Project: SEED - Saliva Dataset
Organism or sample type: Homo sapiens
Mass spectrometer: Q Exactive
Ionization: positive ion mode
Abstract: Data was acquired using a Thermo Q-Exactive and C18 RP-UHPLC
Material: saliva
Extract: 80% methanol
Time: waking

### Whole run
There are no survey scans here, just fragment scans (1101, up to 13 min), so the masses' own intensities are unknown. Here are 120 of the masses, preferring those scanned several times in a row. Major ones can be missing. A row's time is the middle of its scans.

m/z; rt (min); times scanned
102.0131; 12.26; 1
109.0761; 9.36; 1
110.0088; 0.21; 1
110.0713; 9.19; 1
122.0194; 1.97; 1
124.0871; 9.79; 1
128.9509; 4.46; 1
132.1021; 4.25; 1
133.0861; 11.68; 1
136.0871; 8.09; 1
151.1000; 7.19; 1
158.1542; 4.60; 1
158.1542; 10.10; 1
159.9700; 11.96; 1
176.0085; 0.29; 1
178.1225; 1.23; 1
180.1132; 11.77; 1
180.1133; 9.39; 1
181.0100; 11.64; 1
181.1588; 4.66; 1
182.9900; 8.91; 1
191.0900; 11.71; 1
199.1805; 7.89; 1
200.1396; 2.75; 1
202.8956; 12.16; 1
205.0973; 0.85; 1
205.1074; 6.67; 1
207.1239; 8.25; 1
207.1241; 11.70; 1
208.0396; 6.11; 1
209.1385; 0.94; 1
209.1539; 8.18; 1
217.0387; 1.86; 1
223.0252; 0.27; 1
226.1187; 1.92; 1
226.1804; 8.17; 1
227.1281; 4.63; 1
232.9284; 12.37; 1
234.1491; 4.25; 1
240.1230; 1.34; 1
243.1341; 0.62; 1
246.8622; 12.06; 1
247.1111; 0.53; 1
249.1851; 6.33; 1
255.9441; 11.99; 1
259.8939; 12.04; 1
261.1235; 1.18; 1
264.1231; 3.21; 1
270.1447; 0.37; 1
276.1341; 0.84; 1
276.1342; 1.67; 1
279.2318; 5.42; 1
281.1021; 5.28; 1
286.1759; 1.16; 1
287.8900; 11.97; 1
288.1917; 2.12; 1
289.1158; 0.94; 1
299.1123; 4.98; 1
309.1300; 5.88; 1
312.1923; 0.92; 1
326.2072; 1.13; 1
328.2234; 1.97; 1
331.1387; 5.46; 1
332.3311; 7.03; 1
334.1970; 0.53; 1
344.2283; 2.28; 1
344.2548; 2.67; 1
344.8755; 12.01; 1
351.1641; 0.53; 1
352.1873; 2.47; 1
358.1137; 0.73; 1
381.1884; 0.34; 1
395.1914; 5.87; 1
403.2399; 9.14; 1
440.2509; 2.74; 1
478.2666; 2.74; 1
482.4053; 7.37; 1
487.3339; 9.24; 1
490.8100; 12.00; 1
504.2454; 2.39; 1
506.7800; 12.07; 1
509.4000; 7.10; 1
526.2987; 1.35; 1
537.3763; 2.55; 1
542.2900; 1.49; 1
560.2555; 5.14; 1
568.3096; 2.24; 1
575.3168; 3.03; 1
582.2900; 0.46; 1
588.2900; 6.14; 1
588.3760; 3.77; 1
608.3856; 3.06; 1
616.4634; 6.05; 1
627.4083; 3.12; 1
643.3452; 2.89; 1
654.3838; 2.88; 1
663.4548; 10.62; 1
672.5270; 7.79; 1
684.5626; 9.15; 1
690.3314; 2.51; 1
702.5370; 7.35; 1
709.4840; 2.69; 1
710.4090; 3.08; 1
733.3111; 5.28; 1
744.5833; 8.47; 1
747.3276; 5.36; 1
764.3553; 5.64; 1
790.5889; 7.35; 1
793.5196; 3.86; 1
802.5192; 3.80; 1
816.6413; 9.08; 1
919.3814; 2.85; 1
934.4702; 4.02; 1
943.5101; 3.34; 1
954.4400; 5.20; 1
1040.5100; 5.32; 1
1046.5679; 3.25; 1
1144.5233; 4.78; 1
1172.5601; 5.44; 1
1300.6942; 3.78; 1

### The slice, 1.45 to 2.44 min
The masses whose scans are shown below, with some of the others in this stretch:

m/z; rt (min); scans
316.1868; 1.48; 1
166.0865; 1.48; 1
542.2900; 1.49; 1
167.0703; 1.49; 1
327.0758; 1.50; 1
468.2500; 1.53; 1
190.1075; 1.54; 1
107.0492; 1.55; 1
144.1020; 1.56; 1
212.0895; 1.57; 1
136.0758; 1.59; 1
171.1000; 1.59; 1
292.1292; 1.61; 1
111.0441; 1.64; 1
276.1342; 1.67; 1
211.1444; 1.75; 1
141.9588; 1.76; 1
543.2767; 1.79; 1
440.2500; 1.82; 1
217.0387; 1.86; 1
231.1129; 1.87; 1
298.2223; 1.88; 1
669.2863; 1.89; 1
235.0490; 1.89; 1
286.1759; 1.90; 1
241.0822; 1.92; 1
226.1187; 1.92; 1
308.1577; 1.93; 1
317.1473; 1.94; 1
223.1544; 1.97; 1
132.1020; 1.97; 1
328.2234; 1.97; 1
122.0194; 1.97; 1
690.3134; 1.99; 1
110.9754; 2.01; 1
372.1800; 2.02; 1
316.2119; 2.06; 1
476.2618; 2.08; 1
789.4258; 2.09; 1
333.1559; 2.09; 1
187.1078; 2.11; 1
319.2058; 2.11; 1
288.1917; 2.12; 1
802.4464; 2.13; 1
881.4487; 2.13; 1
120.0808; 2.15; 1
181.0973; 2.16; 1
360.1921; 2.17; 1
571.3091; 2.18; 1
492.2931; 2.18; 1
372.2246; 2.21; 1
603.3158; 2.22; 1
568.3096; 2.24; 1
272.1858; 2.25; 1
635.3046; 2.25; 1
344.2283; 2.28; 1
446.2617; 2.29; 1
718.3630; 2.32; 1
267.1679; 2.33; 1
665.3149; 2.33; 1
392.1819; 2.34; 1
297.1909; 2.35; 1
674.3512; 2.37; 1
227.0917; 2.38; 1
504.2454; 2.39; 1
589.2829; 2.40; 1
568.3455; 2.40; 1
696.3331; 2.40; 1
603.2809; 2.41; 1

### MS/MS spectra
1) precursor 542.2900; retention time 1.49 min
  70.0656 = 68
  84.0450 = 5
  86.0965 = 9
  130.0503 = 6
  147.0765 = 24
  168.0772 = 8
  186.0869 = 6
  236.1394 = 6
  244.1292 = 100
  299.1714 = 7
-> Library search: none. Tentative formulas, best first: C26H44N3O7S+, score 0.15. Low-mass fragments fit 168.0772 C7H10N3O2+, 147.0765 C5H11N2O3+, 130.0503 C5H8NO3+, 86.0965 C5H12N+, 84.0450 C4H6NO+, 70.0656 C4H8N+. Commonly read as 70.0656 (proline immonium), though other structures fit.

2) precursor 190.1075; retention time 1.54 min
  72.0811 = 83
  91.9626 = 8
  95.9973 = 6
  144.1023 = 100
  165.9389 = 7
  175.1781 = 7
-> Composition C8H16NO4+; not identified further. Confidence 1.00. Class: Carboxylic acids and derivatives.
Annotated peaks:
  144.1023 C7H14NO2+ (CH2O2 lost)
  72.0811 C4H10N+

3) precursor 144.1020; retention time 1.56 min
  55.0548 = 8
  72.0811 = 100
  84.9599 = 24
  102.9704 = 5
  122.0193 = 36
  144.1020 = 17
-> Composition C7H14NO2+; not identified further. Confidence 0.99.
Annotated peaks:
  144.1020 C7H14NO2+ precursor
  72.0811 C4H10N+ (C3H4O2 lost)
  55.0548 C4H7+ (C3H7NO2 lost)

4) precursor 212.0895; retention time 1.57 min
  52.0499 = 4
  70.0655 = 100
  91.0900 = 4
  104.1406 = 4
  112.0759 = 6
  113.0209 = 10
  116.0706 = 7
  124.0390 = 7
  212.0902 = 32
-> Tentatively N-Lactoyl-valine (N-Lac-Val), CC(O)C(=O)NC(C(=O)O)C(C)C or a related isomer (C8H15NO4, [M+Na]+). Confidence 0.52. Class: Carboxylic acids and derivatives.
Structure candidates for C8H15NO4 [M+Na]+, most likely first:
  0.45 N-Lactoyl-valine (N-Lac-Val), CC(O)C(=O)NC(C(=O)O)C(C)C
  0.03 CCCC(NC(=O)C(C)O)C(=O)O (in silico)
  0.52 something else
Annotated peaks:
  212.0902 C8H15NNaO4+ precursor
  124.0390 C6H6NO2+
  116.0706 C5H10NO2+ (C3H5NaO2 lost)
  113.0209 C3H6NaO3+ (C5H9NO lost)
  112.0759 C6H10NO+
  70.0655 C4H8N+

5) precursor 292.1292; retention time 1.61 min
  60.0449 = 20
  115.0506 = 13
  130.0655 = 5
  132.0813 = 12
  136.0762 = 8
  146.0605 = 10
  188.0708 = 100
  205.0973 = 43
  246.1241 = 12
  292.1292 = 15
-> Likely NC(CO)C(=O)NC(Cc1c[nH]c2ccccc12)C(=O)O or a close isomer (C14H17N3O4, [M+H]+). Confidence 0.72. Class: Carboxylic acids and derivatives.
Annotated peaks:
  292.1292 C14H18N3O4+ precursor
  246.1241 C13H16N3O2+ (CH2O2 lost)
  205.0973 C11H13N2O2+ (C3H5NO2 lost)
  188.0708 C11H10NO2+
  146.0605 C9H8NO+
  136.0762 C8H10NO+
  132.0813 C9H10N+
  130.0655 C9H8N+
  115.0506 C4H7N2O2+
  60.0449 C2H6NO+

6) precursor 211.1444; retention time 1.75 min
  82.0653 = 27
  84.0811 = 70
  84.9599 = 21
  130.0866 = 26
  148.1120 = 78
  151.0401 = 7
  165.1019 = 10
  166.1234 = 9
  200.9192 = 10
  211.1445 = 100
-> Composition C11H19N2O2+; not identified further. Confidence 1.00. Class: Carboxylic acids and derivatives.
Structure candidates for C11H18N2O2 [M+H]+, most likely first:
  0.11 NC(CCCCNC1=CC=CC1)C(=O)O (in silico)
  0.06 NC(CCCCN1C=CC=CC1)C(=O)O (in silico)
  0.83 something else
Annotated peaks:
  211.1445 C11H19N2O2+ precursor
  166.1234 C10H16NO+ (CH3NO lost)
  165.1019 C9H13N2O+ (C2H6O lost)
  148.1120 C10H14N+ (CH5NO2 lost)
  130.0866 C6H12NO2+ (C5H7N lost)
  84.0811 C5H10N+
  82.0653 C5H8N+

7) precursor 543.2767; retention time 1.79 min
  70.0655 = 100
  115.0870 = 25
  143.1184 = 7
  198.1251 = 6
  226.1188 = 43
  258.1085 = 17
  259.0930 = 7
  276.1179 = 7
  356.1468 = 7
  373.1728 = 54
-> C23H39N6O9+; most likely C23H38N6O9 as [M+H]+. No structure assigned. Confidence 0.99.
Structure candidates for C23H38N6O9 [M+H]+, most likely first:
  0.10 CCC(C)C(NC(=O)CN)C(=O)N1CCCC1C(=O)NC(CCC(N)=O)C(=O)NC(CCC(=O)O)C(=O)O (in silico)
  0.07 CC(C)CC(NC(=O)CN)C(=O)N1CCCC1C(=O)NC(CCC(N)=O)C(=O)NC(CCC(=O)O)C(=O)O (in silico)
  0.83 something else
Annotated peaks:
  373.1728 C15H25N4O7+
  259.0930 C10H15N2O6+
  258.1085 C10H16N3O5+
  226.1188 C10H16N3O3+
  143.1184 C7H15N2O+
  115.0870 C5H11N2O+
  70.0655 C4H8N+

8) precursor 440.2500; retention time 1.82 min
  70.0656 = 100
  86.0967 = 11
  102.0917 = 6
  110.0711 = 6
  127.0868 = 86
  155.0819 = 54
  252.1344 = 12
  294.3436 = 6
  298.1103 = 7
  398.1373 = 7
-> C20H34N5O6+; most likely C20H33N5O6 as [M+H]+. No structure assigned. Confidence 0.97. Class: Polypeptides.
Structure candidates for C20H33N5O6 [M+H]+, most likely first:
  0.08 CCC(C)C(NC(=O)C1CCCN1C(=O)C1CCCN1C(=O)CN)C(=O)NCC(=O)O (in silico)
  0.04 CC(C)CC(NC(=O)C1CCCN1C(=O)C1CCCN1C(=O)CN)C(=O)NCC(=O)O (in silico)
  0.88 something else
Annotated peaks:
  252.1344 C12H18N3O3+
  155.0819 C7H11N2O2+
  127.0868 C6H11N2O+
  110.0711 C5H8N3+
  102.0917 C5H12NO+
  86.0967 C5H12N+
  70.0656 C4H8N+

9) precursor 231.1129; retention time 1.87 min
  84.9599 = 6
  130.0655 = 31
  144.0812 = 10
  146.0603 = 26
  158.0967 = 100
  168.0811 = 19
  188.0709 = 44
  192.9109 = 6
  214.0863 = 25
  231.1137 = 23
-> [M+H]+ of Tetrahydroharman-3-carboxylic acid (C13H14N2O2); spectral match. CC1NC(C(=O)O)Cc2c1[nH]c1ccccc21. (Harmala alkaloids).
Annotated peaks:
  231.1137 C13H15N2O2+ precursor
  214.0863 C13H12NO2+ (NH3 lost)
  188.0709 C11H10NO2+ (C2H5N lost)
  168.0811 C12H10N+ (CH5NO2 lost)
  158.0967 C11H12N+ (C2H3NO2 lost)
  146.0603 C9H8NO+ (C4H7NO lost)
  144.0812 C10H10N+ (C3H5NO2 lost)
  130.0655 C9H8N+ indolylmethyl (quinolinium)

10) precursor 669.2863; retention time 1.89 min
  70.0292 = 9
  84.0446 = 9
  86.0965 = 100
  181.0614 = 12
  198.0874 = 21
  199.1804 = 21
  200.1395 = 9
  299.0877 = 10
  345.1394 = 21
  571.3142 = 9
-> C25H46N6O13P+; most likely C25H45N6O13P as [M+H]+. No structure assigned. Confidence 0.97. Class: Carboxylic acids and derivatives.
Structure candidates for C25H45N6O13P [M+H]+, most likely first:
  0.28 Alphostatin, CCC(C)C(N)C(=O)NC(C(=O)NC(COP(=O)(O)O)C(=O)NC(CCC(N)=O)C(=O)NC(CCC(=O)O)C(=O)O)C(C)CC
  0.21 CCC(C)C(N)C(=O)NC(C(=O)OC(=O)C(CCC(=O)OP(=O)(O)O)NC(=O)C(CCC(N)=O)NC(=O)C(N)CO)C(C)CC
  0.51 something else
Annotated peaks:
  200.1395 C9H18N3O2+
  199.1804 C11H23N2O+
  198.0874 C8H12N3O3+
  181.0614 C8H9N2O3+
  86.0965 C5H12N+
  84.0446 C4H6NO+
  70.0292 C3H4NO+

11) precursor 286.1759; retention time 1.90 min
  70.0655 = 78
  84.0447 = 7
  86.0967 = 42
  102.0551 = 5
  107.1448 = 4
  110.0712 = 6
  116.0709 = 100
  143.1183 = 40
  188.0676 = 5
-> C13H24N3O4+; most likely C13H23N3O4 as [M+H]+. No structure assigned. Confidence 0.99. Class: Carboxylic acids and derivatives.
Structure candidates for C13H23N3O4 [M+H]+, most likely first:
  0.46 Gly-Ile-Pro, CCC(C)C(NC(=O)CN)C(=O)N1CCCC1C(=O)O
  0.04 Gly-Leu-Pro, CC(C)CC(NC(=O)CN)C(=O)N1CCCC1C(=O)O
  0.50 something else
Annotated peaks:
  188.0676 C6H10N3O4+ (C7H14 lost)
  143.1183 C7H15N2O+
  116.0709 C5H10NO2+
  110.0712 C5H8N3+
  102.0551 C4H8NO2+
  86.0967 C5H12N+
  84.0447 C4H6NO+
  70.0655 C4H8N+

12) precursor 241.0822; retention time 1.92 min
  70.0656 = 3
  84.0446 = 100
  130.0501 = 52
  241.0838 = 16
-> Composition C10H13N2O5+; not identified further. Confidence 0.99. Class: Carboxylic acids and derivatives.
Structure candidates for C10H14N2O6 [M+H-H2O]+, most likely first:
  0.21 PyroGlu-Glu, O=C(O)CCC(NC(=O)C1CCC(=O)N1)C(=O)O
  0.04 O=C(O)CCC1N=C(O)C(CCC(=O)O)N=C1O
  0.03 NC(CCC(=O)O)C(=O)N1C(=O)CCC1C(=O)O (in silico)
  0.72 something else
Annotated peaks:
  241.0838 C10H13N2O5+ precursor
  130.0501 C5H8NO3+
  84.0446 C4H6NO+

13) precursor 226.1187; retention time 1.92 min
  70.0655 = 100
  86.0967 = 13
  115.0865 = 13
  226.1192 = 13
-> C10H16N3O3+; most likely C10H15N3O3 as [M+H]+. No structure assigned. Confidence 0.82.
Annotated peaks:
  226.1192 C10H16N3O3+ precursor
  115.0865 C5H11N2O+
  86.0967 C5H12N+
  70.0655 C4H8N+

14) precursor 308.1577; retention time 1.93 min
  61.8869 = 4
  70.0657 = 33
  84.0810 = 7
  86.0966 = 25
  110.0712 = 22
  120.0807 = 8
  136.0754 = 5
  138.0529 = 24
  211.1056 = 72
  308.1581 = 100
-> Comes out with scan 11, and together they fit one molecule, C13H23N3O4, as [M+H]+ there and [M+Na]+ here. The ion is then C13H23N3NaO4+.
Annotated peaks:
  308.1581 C13H23N3NaO4+ precursor
  211.1056 C8H16N2NaO3+ (C5H7NO lost)
  138.0529 C5H9NNaO2+
  136.0754 C8H10NO+
  120.0807 C8H10N+
  110.0712 C5H8N3+
  86.0966 C5H12N+
  84.0810 C5H10N+
  70.0657 C4H8N+

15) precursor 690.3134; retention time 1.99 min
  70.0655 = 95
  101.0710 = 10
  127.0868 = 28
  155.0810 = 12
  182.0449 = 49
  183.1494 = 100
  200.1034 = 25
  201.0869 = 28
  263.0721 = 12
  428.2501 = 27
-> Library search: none. Formula: undetermined. Low-mass fragments fit 127.0868 C6H11N2O+, 101.0710 C4H9N2O+, 70.0655 C4H8N+. Commonly read as 70.0655 (proline immonium), though other structures fit.

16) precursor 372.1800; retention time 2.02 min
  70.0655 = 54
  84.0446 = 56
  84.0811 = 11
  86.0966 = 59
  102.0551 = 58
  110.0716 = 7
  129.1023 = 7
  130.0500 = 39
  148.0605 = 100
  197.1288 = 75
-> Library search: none. Formula: undetermined. Low-mass fragments fit 130.0500 C5H8NO3+, 129.1023 C6H13N2O+, 110.0716 C5H8N3+, 102.0551 C4H8NO2+, 86.0966 C5H12N+, 84.0811 C5H10N+, 84.0446 C4H6NO+, 70.0655 C4H8N+. Commonly read as 86.0966 (leucine or isoleucine immonium), 84.0446 (glutamate or glutamine fragment), 70.0655 (proline immonium), though other structures fit.

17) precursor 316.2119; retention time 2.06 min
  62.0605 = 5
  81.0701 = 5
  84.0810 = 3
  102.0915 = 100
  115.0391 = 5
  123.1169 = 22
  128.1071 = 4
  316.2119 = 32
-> C16H30NO5+; most likely C16H29NO5 as [M+H]+. No structure assigned. Confidence 0.91. Class: Fatty Acyls.
Structure candidates for C16H29NO5 [M+H]+, most likely first:
  0.11 COC(=O)CCC(=O)OCCN1C(C)(C)CC(O)CC1(C)C
  0.03 CC1(C)CC(OC(=O)CCCC(=O)O)CC(C)(C)N1CCO (in silico)
  0.03 COC(=O)CCC(=O)OC1CC(C)(C)N(CCO)C(C)(C)C1 (in silico)
  0.83 something else
Annotated peaks:
  316.2119 C16H30NO5+ precursor
  123.1169 C9H15+
  115.0391 C5H7O3+
  102.0915 C5H12NO+
  81.0701 C6H9+
  62.0605 C2H8NO+

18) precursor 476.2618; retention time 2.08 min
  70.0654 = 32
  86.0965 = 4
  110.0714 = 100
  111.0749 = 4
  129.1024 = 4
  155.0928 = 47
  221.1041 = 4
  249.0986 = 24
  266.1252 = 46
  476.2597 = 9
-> C22H34N7O5+; most likely C22H33N7O5 as [M+H]+. No structure assigned. Confidence 0.71.
Structure candidates for C22H33N7O5 [M+H]+, most likely first:
  0.06 CC(C)CC1NC(=O)C2CCCN2C(=O)C(CCC(N)=O)NC(=O)C(Cc2cnc[nH]2)NC1=O (in silico)
  0.06 CCC(C)C1NC(=O)C2CCCN2C(=O)C(CCC(N)=O)NC(=O)C(Cc2cnc[nH]2)NC1=O (in silico)
  0.88 something else
Annotated peaks:
  476.2597 C22H34N7O5+ precursor
  266.1252 C11H16N5O3+
  249.0986 C11H13N4O3+
  155.0928 C6H11N4O+
  129.1024 C6H13N2O+
  110.0714 C5H8N3+
  70.0654 C4H8N+

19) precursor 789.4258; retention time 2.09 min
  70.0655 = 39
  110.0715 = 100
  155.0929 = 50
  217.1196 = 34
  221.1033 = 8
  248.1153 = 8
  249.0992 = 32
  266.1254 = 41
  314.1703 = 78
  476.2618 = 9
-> Tentative composition C36H57N10O10+. Confidence 0.68.
Structure candidates for C36H56N10O10 [M+H]+, most likely first:
  0.08 CC(C)CC(NC(=O)C1CCCN1C(=O)C(CCC(N)=O)NC(=O)C(N)Cc1cnc[nH]1)C(=O)N1CCCC1C(=O)N1CCCC1C(=O)NC(C(=O)O)C(C)O (in silico)
  0.03 CCC(C)C(NC(=O)C1CCCN1C(=O)C(CCC(N)=O)NC(=O)C(N)Cc1cnc[nH]1)C(=O)N1CCCC1C(=O)N1CCCC1C(=O)NC(C(=O)O)C(C)O (in silico)
  0.89 something else
Annotated peaks:
  266.1254 C11H16N5O3+
  249.0992 C11H13N4O3+
  248.1153 C11H14N5O2+
  221.1033 C10H13N4O2+
  155.0929 C6H11N4O+
  110.0715 C5H8N3+
  70.0655 C4H8N+

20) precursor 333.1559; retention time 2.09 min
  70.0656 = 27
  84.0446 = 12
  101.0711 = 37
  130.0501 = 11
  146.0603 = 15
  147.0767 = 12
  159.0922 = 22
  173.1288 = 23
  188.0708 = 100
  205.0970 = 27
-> C16H21N4O4+; most likely C16H20N4O4 as [M+H]+. No structure assigned. Confidence 0.84. Class: Carboxylic acids and derivatives.
Structure candidates for C16H20N4O4 [M+H]+, most likely first:
  0.24 Glutaminyl-tryptophan, NC(=O)CCC(N)C(=O)NC(Cc1c[nH]c2ccccc12)C(=O)O
  0.20 CC(NC(=O)CN)C(=O)NC(Cc1c[nH]c2ccccc12)C(=O)O
  0.19 NC(=O)C(N)CCC(=O)NC(Cc1c[nH]c2ccccc12)C(=O)O
  0.05 CC(N)C(=O)NCC(=O)NC(Cc1c[nH]c2ccccc12)C(=O)O
  0.32 something else
Annotated peaks:
  205.0970 C11H13N2O2+
  188.0708 C11H10NO2+
  173.1288 C8H17N2O2+
  159.0922 C10H11N2+
  147.0767 C5H11N2O3+
  146.0603 C9H8NO+
  130.0501 C5H8NO3+
  101.0711 C4H9N2O+
  84.0446 C4H6NO+
  70.0656 C4H8N+

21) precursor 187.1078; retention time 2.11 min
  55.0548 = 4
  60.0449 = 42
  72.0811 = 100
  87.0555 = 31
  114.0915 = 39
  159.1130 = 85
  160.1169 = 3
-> Composition C8H15N2O3+; not identified further. Confidence 1.00. Class: Carboxylic acids and derivatives.
Annotated peaks:
  159.1130 C7H15N2O2+ (CO lost)
  114.0915 C6H12NO+ (C2H3NO2 lost)
  87.0555 C3H7N2O+
  72.0811 C4H10N+
  60.0449 C2H6NO+

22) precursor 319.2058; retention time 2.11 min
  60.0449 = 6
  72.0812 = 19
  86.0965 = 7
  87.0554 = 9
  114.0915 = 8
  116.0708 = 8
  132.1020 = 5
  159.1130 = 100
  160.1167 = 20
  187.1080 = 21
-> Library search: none. Formula: undetermined. Low-mass fragments fit 159.1130 C7H15N2O2+, 116.0708 C5H10NO2+, 114.0915 C6H12NO+, 87.0554 C3H7N2O+, 86.0965 C5H12N+, 72.0812 C4H10N+, 60.0449 C2H6NO+.

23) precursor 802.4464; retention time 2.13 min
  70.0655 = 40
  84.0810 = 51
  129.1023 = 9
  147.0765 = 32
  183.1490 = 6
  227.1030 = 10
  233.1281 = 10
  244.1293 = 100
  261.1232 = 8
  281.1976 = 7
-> Likely CC(NC(=O)C(N)CCCCN)C(=O)NC(C(=O)N1CCCC1C(=O)NC(Cc1ccc(O)cc1)C(=O)N1CCCC1C(=O)NC(CCC(N)=O)C(=O)O)C(C)C or a close isomer (C38H59N9O10, [M+H]+). Confidence 0.71. Class: Carboxylic acids and derivatives.
Annotated peaks:
  281.1976 C14H25N4O2+
  261.1232 C14H17N2O3+
  244.1293 C10H18N3O4+
  233.1281 C13H17N2O2+
  227.1030 C10H15N2O4+
  183.1490 C10H19N2O+
  147.0765 C5H11N2O3+
  129.1023 C6H13N2O+
  84.0810 C5H10N+
  70.0655 C4H8N+

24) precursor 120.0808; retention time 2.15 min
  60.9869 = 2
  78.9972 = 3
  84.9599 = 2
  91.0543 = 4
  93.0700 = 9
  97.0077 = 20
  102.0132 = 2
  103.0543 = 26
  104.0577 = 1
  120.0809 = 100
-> Composition C8H10N+; not identified further. Possibly formed in the source. Confidence 1.00.
Annotated peaks:
  120.0809 C8H10N+ precursor
  103.0543 C8H7+ (NH3 lost)
  93.0700 C7H9+ (HCN lost)
  91.0543 C7H7+ (CH3N lost)

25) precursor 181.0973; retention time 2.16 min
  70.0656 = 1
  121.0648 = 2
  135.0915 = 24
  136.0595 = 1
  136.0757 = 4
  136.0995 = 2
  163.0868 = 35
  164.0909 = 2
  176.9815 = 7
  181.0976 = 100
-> Composition C9H13N2O2+; not identified further. Confidence 1.00.
Annotated peaks:
  181.0976 C9H13N2O2+ precursor
  163.0868 C9H11N2O+ (H2O lost)
  136.0757 C8H10NO+ (CH3NO lost)
  135.0915 C8H11N2+ (CH2O2 lost)
  121.0648 C8H9O+ (CH4N2O lost)
  70.0656 C4H8N+

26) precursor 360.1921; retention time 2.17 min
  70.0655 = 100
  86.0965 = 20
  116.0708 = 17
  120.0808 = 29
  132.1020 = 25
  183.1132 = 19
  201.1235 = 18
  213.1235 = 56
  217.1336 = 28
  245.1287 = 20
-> Tentatively Phe-Pro-Pro, NC(Cc1ccccc1)C(=O)N1CCCC1C(=O)N1CCCC1C(=O)O or a related isomer (C19H25N3O4, [M+H]+). Confidence 0.52. Class: Polypeptides.
Structure candidates for C19H25N3O4 [M+H]+, most likely first:
  0.41 Phe-Pro-Pro, NC(Cc1ccccc1)C(=O)N1CCCC1C(=O)N1CCCC1C(=O)O
  0.59 something else
Annotated peaks:
  245.1287 C14H17N2O2+
  217.1336 C13H17N2O+
  213.1235 C10H17N2O3+
  201.1235 C9H17N2O3+
  183.1132 C9H15N2O2+
  132.1020 C6H14NO2+
  120.0808 C8H10N+
  116.0708 C5H10NO2+
  86.0965 C5H12N+
  70.0655 C4H8N+

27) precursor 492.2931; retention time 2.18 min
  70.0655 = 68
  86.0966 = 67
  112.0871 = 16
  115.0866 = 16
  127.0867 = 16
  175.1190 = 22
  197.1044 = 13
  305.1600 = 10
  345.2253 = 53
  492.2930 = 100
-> C23H38N7O5+; most likely C23H37N7O5 as [M+H]+. No structure assigned. Confidence 0.98. Class: Polypeptides.
Structure candidates for C23H37N7O5 [M+H]+, most likely first:
  0.17 CCC(C)C(N)C(=O)NCC(=O)NC(CCCNC(=N)N)C(=O)NC(Cc1ccccc1)C(=O)O (in silico)
  0.83 something else
Annotated peaks:
  492.2930 C23H38N7O5+ precursor
  345.2253 C14H29N6O4+
  197.1044 C8H13N4O2+
  175.1190 C6H15N4O2+
  127.0867 C6H11N2O+
  115.0866 C5H11N2O+
  112.0871 C5H10N3+
  86.0966 C5H12N+
  70.0655 C4H8N+

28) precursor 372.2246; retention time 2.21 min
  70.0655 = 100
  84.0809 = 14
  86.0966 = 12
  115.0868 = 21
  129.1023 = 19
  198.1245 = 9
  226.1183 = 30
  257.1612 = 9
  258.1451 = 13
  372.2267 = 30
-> Composition C16H30N5O5+; not identified further. Confidence 1.00. Class: Polypeptides.
Annotated peaks:
  372.2267 C16H30N5O5+ precursor
  258.1451 C11H20N3O4+
  257.1612 C11H21N4O3+
  226.1183 C10H16N3O3+
  198.1245 C9H16N3O2+
  129.1023 C6H13N2O+
  115.0868 C5H11N2O+
  86.0966 C5H12N+
  84.0809 C5H10N+
  70.0655 C4H8N+

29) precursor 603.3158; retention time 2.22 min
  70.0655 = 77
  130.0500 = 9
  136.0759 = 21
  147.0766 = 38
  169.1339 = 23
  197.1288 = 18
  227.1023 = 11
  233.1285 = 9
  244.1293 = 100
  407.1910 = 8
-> Likely CC(C)C(N)C(=O)N1CCCC1C(=O)NC(Cc1ccc(O)cc1)C(=O)N1CCCC1C(=O)NC(CCC(N)=O)C(=O)O or a close isomer (C29H42N6O8, [M+H]+). Confidence 0.79. Class: Polypeptides.
Annotated peaks:
  244.1293 C10H18N3O4+
  233.1285 C13H17N2O2+
  227.1023 C10H15N2O4+
  197.1288 C10H17N2O2+
  169.1339 C9H17N2O+
  147.0766 C5H11N2O3+
  136.0759 C8H10NO+
  130.0500 C5H8NO3+
  70.0655 C4H8N+

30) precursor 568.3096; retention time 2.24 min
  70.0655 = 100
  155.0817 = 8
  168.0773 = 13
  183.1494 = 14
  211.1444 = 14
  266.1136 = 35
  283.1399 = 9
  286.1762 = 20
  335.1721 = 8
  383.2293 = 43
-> C25H42N7O8+; most likely C25H41N7O8 as [M+H]+. No structure assigned. Confidence 0.94. Class: Polypeptides.
Annotated peaks:
  383.2293 C18H31N4O5+
  335.1721 C16H23N4O4+
  286.1762 C13H24N3O4+
  266.1136 C12H16N3O4+
  211.1444 C11H19N2O2+
  183.1494 C10H19N2O+
  168.0773 C7H10N3O2+
  155.0817 C7H11N2O2+
  70.0655 C4H8N+

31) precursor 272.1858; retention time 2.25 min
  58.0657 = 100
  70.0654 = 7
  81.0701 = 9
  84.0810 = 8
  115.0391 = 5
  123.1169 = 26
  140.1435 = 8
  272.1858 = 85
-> Composition C14H26NO4+; not identified further. Confidence 1.00. Class: Fatty Acyls.
Annotated peaks:
  272.1858 C14H26NO4+ precursor
  140.1435 C9H18N+
  123.1169 C9H15+
  115.0391 C5H7O3+
  84.0810 C5H10N+
  81.0701 C6H9+
  70.0654 C4H8N+
  58.0657 C3H8N+

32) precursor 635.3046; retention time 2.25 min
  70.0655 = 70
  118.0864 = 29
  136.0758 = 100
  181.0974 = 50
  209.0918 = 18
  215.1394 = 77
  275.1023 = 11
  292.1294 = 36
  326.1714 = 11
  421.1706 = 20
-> C29H43N6O10+; most likely C29H42N6O10 as [M+H]+. No structure assigned. Confidence 0.99. Class: Carboxylic acids and derivatives.
Structure candidates for C29H42N6O10 [M+H]+, most likely first:
  0.23 CC(C)C(NC(=O)C1CCCN1C(=O)C(CCC(=O)O)NC(=O)C(CCC(N)=O)NC(=O)C(N)Cc1ccc(O)cc1)C(=O)O (in silico)
  0.77 something else
Annotated peaks:
  421.1706 C19H25N4O7+
  326.1714 C15H24N3O5+
  292.1294 C14H18N3O4+
  275.1023 C14H15N2O4+
  215.1394 C10H19N2O3+
  209.0918 C10H13N2O3+
  181.0974 C9H13N2O2+
  136.0758 C8H10NO+
  118.0864 C5H12NO2+
  70.0655 C4H8N+

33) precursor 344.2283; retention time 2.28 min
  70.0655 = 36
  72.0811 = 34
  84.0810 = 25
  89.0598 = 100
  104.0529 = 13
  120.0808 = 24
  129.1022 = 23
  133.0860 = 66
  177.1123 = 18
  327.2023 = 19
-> Tentative composition C14H34NO8+. Confidence 0.57.
Annotated peaks:
  327.2023 C14H31O8+ (NH3 lost)
  177.1123 C8H17O4+
  133.0860 C6H13O3+
  89.0598 C4H9O2+

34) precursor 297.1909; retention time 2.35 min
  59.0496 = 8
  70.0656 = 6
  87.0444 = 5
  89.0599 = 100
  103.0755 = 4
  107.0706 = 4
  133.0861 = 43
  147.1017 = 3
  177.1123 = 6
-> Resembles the [M+H]+ spectrum of Tetraethyleneglycol monobutyl ether (CCCCOCCOCCOCCOCCO, m/z 251.1853); the precursor differs by +CH2O2. So [M+H]+ of C13H28O7. The formula is firmer than the structure.
Annotated peaks:
  177.1123 C8H17O4+
  147.1017 C7H15O3+
  133.0861 C6H13O3+
  107.0706 C4H11O3+
  103.0755 C5H11O2+
  89.0599 C4H9O2+
  87.0444 C4H7O2+
  59.0496 C3H7O+

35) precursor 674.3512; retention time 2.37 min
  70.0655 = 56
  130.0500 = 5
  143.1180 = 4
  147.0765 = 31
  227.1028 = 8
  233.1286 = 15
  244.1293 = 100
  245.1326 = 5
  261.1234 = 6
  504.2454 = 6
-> Tentatively CC(N)C(=O)NC(C(=O)N1CCCC1C(=O)NC(Cc1ccc(O)cc1)C(=O)N1CCCC1C(=O)NC(CCC(N)=O)C(=O)O)C(C)C or a related isomer (C32H47N7O9, [M+H]+). Confidence 0.56. Class: Carboxylic acids and derivatives.
Annotated peaks:
  504.2454 C24H34N5O7+
  261.1234 C14H17N2O3+
  244.1293 C10H18N3O4+
  233.1286 C13H17N2O2+
  227.1028 C10H15N2O4+
  147.0765 C5H11N2O3+
  143.1180 C7H15N2O+
  130.0500 C5H8NO3+
  70.0655 C4H8N+

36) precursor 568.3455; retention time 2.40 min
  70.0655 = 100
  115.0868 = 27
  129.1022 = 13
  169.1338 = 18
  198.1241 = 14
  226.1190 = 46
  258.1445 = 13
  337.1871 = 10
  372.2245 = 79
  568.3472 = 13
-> Likely CC(C)C(NC(=O)C1CCCN1)C(=O)N1CCCC1C(=O)NC(CCC(N)=O)C(=O)NC(CCCCN)C(=O)O or a close isomer (C26H45N7O7, [M+H]+). Confidence 0.75. Class: Polypeptides.
Annotated peaks:
  568.3472 C26H46N7O7+ precursor
  372.2245 C16H30N5O5+
  337.1871 C16H25N4O4+
  258.1445 C11H20N3O4+
  226.1190 C10H16N3O3+
  198.1241 C9H16N3O2+
  169.1338 C9H17N2O+
  129.1022 C6H13N2O+
  115.0868 C5H11N2O+
  70.0655 C4H8N+

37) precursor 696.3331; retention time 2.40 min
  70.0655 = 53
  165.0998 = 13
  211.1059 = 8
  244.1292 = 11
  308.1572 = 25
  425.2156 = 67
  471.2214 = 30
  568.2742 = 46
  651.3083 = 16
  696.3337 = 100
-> Elutes with scan 35, and together they fit one molecule, C32H47N7O9, as [M+H]+ there and [M+Na]+ here. Tentatively CC(N)C(=O)NC(C(=O)N1CCCC1C(=O)NC(Cc1ccc(O)cc1)C(=O)N1CCCC1C(=O)NC(CCC(N)=O)C(=O)O)C(C)C or a related isomer (C32H47N7O9, [M+Na]+). Confidence 0.63. Class: Carboxylic acids and derivatives.
Annotated peaks:
  696.3337 C32H47N7NaO9+ precursor
  211.1059 C8H16N2NaO3+
  165.0998 C7H14N2NaO+
  70.0655 C4H8N+

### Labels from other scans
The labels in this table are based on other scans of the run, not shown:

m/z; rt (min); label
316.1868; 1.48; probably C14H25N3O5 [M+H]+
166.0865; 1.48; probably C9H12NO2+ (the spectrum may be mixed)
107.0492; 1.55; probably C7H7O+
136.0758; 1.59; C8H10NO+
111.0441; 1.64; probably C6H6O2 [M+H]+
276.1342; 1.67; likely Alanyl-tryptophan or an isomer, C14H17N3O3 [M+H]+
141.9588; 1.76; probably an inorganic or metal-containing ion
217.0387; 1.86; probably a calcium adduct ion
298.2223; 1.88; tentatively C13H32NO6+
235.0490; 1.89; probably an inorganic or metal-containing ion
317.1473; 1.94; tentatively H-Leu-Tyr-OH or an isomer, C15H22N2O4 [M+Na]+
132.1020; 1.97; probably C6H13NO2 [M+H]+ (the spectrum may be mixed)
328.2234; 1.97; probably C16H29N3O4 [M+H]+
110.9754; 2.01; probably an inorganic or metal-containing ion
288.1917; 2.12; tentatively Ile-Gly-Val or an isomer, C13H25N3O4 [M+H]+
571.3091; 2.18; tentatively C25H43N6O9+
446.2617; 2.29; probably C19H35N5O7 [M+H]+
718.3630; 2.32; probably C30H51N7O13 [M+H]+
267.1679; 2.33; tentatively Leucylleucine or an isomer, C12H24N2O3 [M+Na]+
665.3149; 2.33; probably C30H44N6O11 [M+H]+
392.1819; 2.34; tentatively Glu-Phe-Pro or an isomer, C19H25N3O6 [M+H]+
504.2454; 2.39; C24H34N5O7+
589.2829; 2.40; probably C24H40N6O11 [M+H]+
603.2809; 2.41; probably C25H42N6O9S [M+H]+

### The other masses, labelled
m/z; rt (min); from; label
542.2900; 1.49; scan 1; unknown
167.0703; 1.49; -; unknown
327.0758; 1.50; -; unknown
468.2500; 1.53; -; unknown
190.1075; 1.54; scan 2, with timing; probably [M+H]+ of the molecule that gives 212.0895 (tentatively N-Lactoyl-valine (N-Lac-Val) or an isomer)
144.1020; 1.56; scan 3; C7H14NO2+
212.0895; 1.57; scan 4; tentatively N-Lactoyl-valine (N-Lac-Val) or an isomer, C8H15NO4 [M+Na]+
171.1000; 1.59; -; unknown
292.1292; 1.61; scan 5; likely NC(CO)C(=O)NC(Cc1c[nH]c2ccccc12)C(=O)O or an isomer, C14H17N3O4 [M+H]+
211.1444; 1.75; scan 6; C11H19N2O2+
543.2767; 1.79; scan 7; probably C23H38N6O9 [M+H]+
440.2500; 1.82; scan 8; probably C20H33N5O6 [M+H]+
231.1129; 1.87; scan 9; putatively Tetrahydroharman-3-carboxylic acid, C13H14N2O2 [M+H]+
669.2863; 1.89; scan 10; probably C25H45N6O13P [M+H]+
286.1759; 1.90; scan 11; probably C13H23N3O4 [M+H]+
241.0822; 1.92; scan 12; C10H13N2O5+
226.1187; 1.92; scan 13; probably C10H15N3O3 [M+H]+
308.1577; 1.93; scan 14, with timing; probably [M+Na]+ of the molecule that gives 286.1759 (C13H23N3O4)
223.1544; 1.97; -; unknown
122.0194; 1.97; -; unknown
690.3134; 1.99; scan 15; unknown
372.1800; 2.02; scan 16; unknown
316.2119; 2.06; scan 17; probably C16H29NO5 [M+H]+
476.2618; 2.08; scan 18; probably C22H33N7O5 [M+H]+
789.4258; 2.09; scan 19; tentatively C36H57N10O10+
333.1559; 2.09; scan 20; probably C16H20N4O4 [M+H]+
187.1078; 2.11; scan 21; C8H15N2O3+
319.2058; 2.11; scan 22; unknown
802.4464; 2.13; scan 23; likely CC(NC(=O)C(N)CCCCN)C(=O)NC(C(=O)N1CCCC1C(=O)NC(Cc1ccc(O)cc1)C(=O)N1CCCC1C(=O)NC(CCC(N)=O)C(=O)O)C(C)C or an isomer, C38H59N9O10 [M+H]+
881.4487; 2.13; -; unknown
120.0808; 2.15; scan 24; C8H10N+
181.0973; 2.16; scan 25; C9H13N2O2+
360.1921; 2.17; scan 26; tentatively Phe-Pro-Pro or an isomer, C19H25N3O4 [M+H]+
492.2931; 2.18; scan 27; probably C23H37N7O5 [M+H]+
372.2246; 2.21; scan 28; C16H30N5O5+
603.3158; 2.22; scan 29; likely CC(C)C(N)C(=O)N1CCCC1C(=O)NC(Cc1ccc(O)cc1)C(=O)N1CCCC1C(=O)NC(CCC(N)=O)C(=O)O or an isomer, C29H42N6O8 [M+H]+
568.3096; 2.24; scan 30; probably C25H41N7O8 [M+H]+
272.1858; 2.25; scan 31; C14H26NO4+
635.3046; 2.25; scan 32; probably C29H42N6O10 [M+H]+
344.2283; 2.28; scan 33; tentatively C14H34NO8+
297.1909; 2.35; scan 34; probably C13H28O7 [M+H]+
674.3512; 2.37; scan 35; tentatively CC(N)C(=O)NC(C(=O)N1CCCC1C(=O)NC(Cc1ccc(O)cc1)C(=O)N1CCCC1C(=O)NC(CCC(N)=O)C(=O)O)C(C)C or an isomer, C32H47N7O9 [M+H]+
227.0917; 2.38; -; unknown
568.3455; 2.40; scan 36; likely CC(C)C(NC(=O)C1CCCN1)C(=O)N1CCCC1C(=O)NC(CCC(N)=O)C(=O)NC(CCCCN)C(=O)O or an isomer, C26H45N7O7 [M+H]+
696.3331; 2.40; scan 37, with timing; probably [M+Na]+ of the molecule that gives 674.3512 (C32H47N7O9)

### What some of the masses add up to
- At 1.57 min, 2 masses probably come from one molecule, tentatively N-Lactoyl-valine (N-Lac-Val) or an isomer (C8H15NO4): 212.0895 [M+Na]+ and 190.1075 [M+H]+.
- At 1.90 min, 2 masses probably come from one molecule, C13H23N3O4: 286.1759 [M+H]+ and 308.1577 [M+Na]+.
- At 2.37 min, 2 masses probably come from one molecule, tentatively CC(N)C(=O)NC(C(=O)N1CCCC1C(=O)NC(Cc1ccc(O)cc1)C(=O)N1CCCC1C(=O)NC(CCC(N)=O)C(=O)O)C(C)C or an isomer (C32H47N7O9): 674.3512 [M+H]+ and 696.3331 [M+Na]+.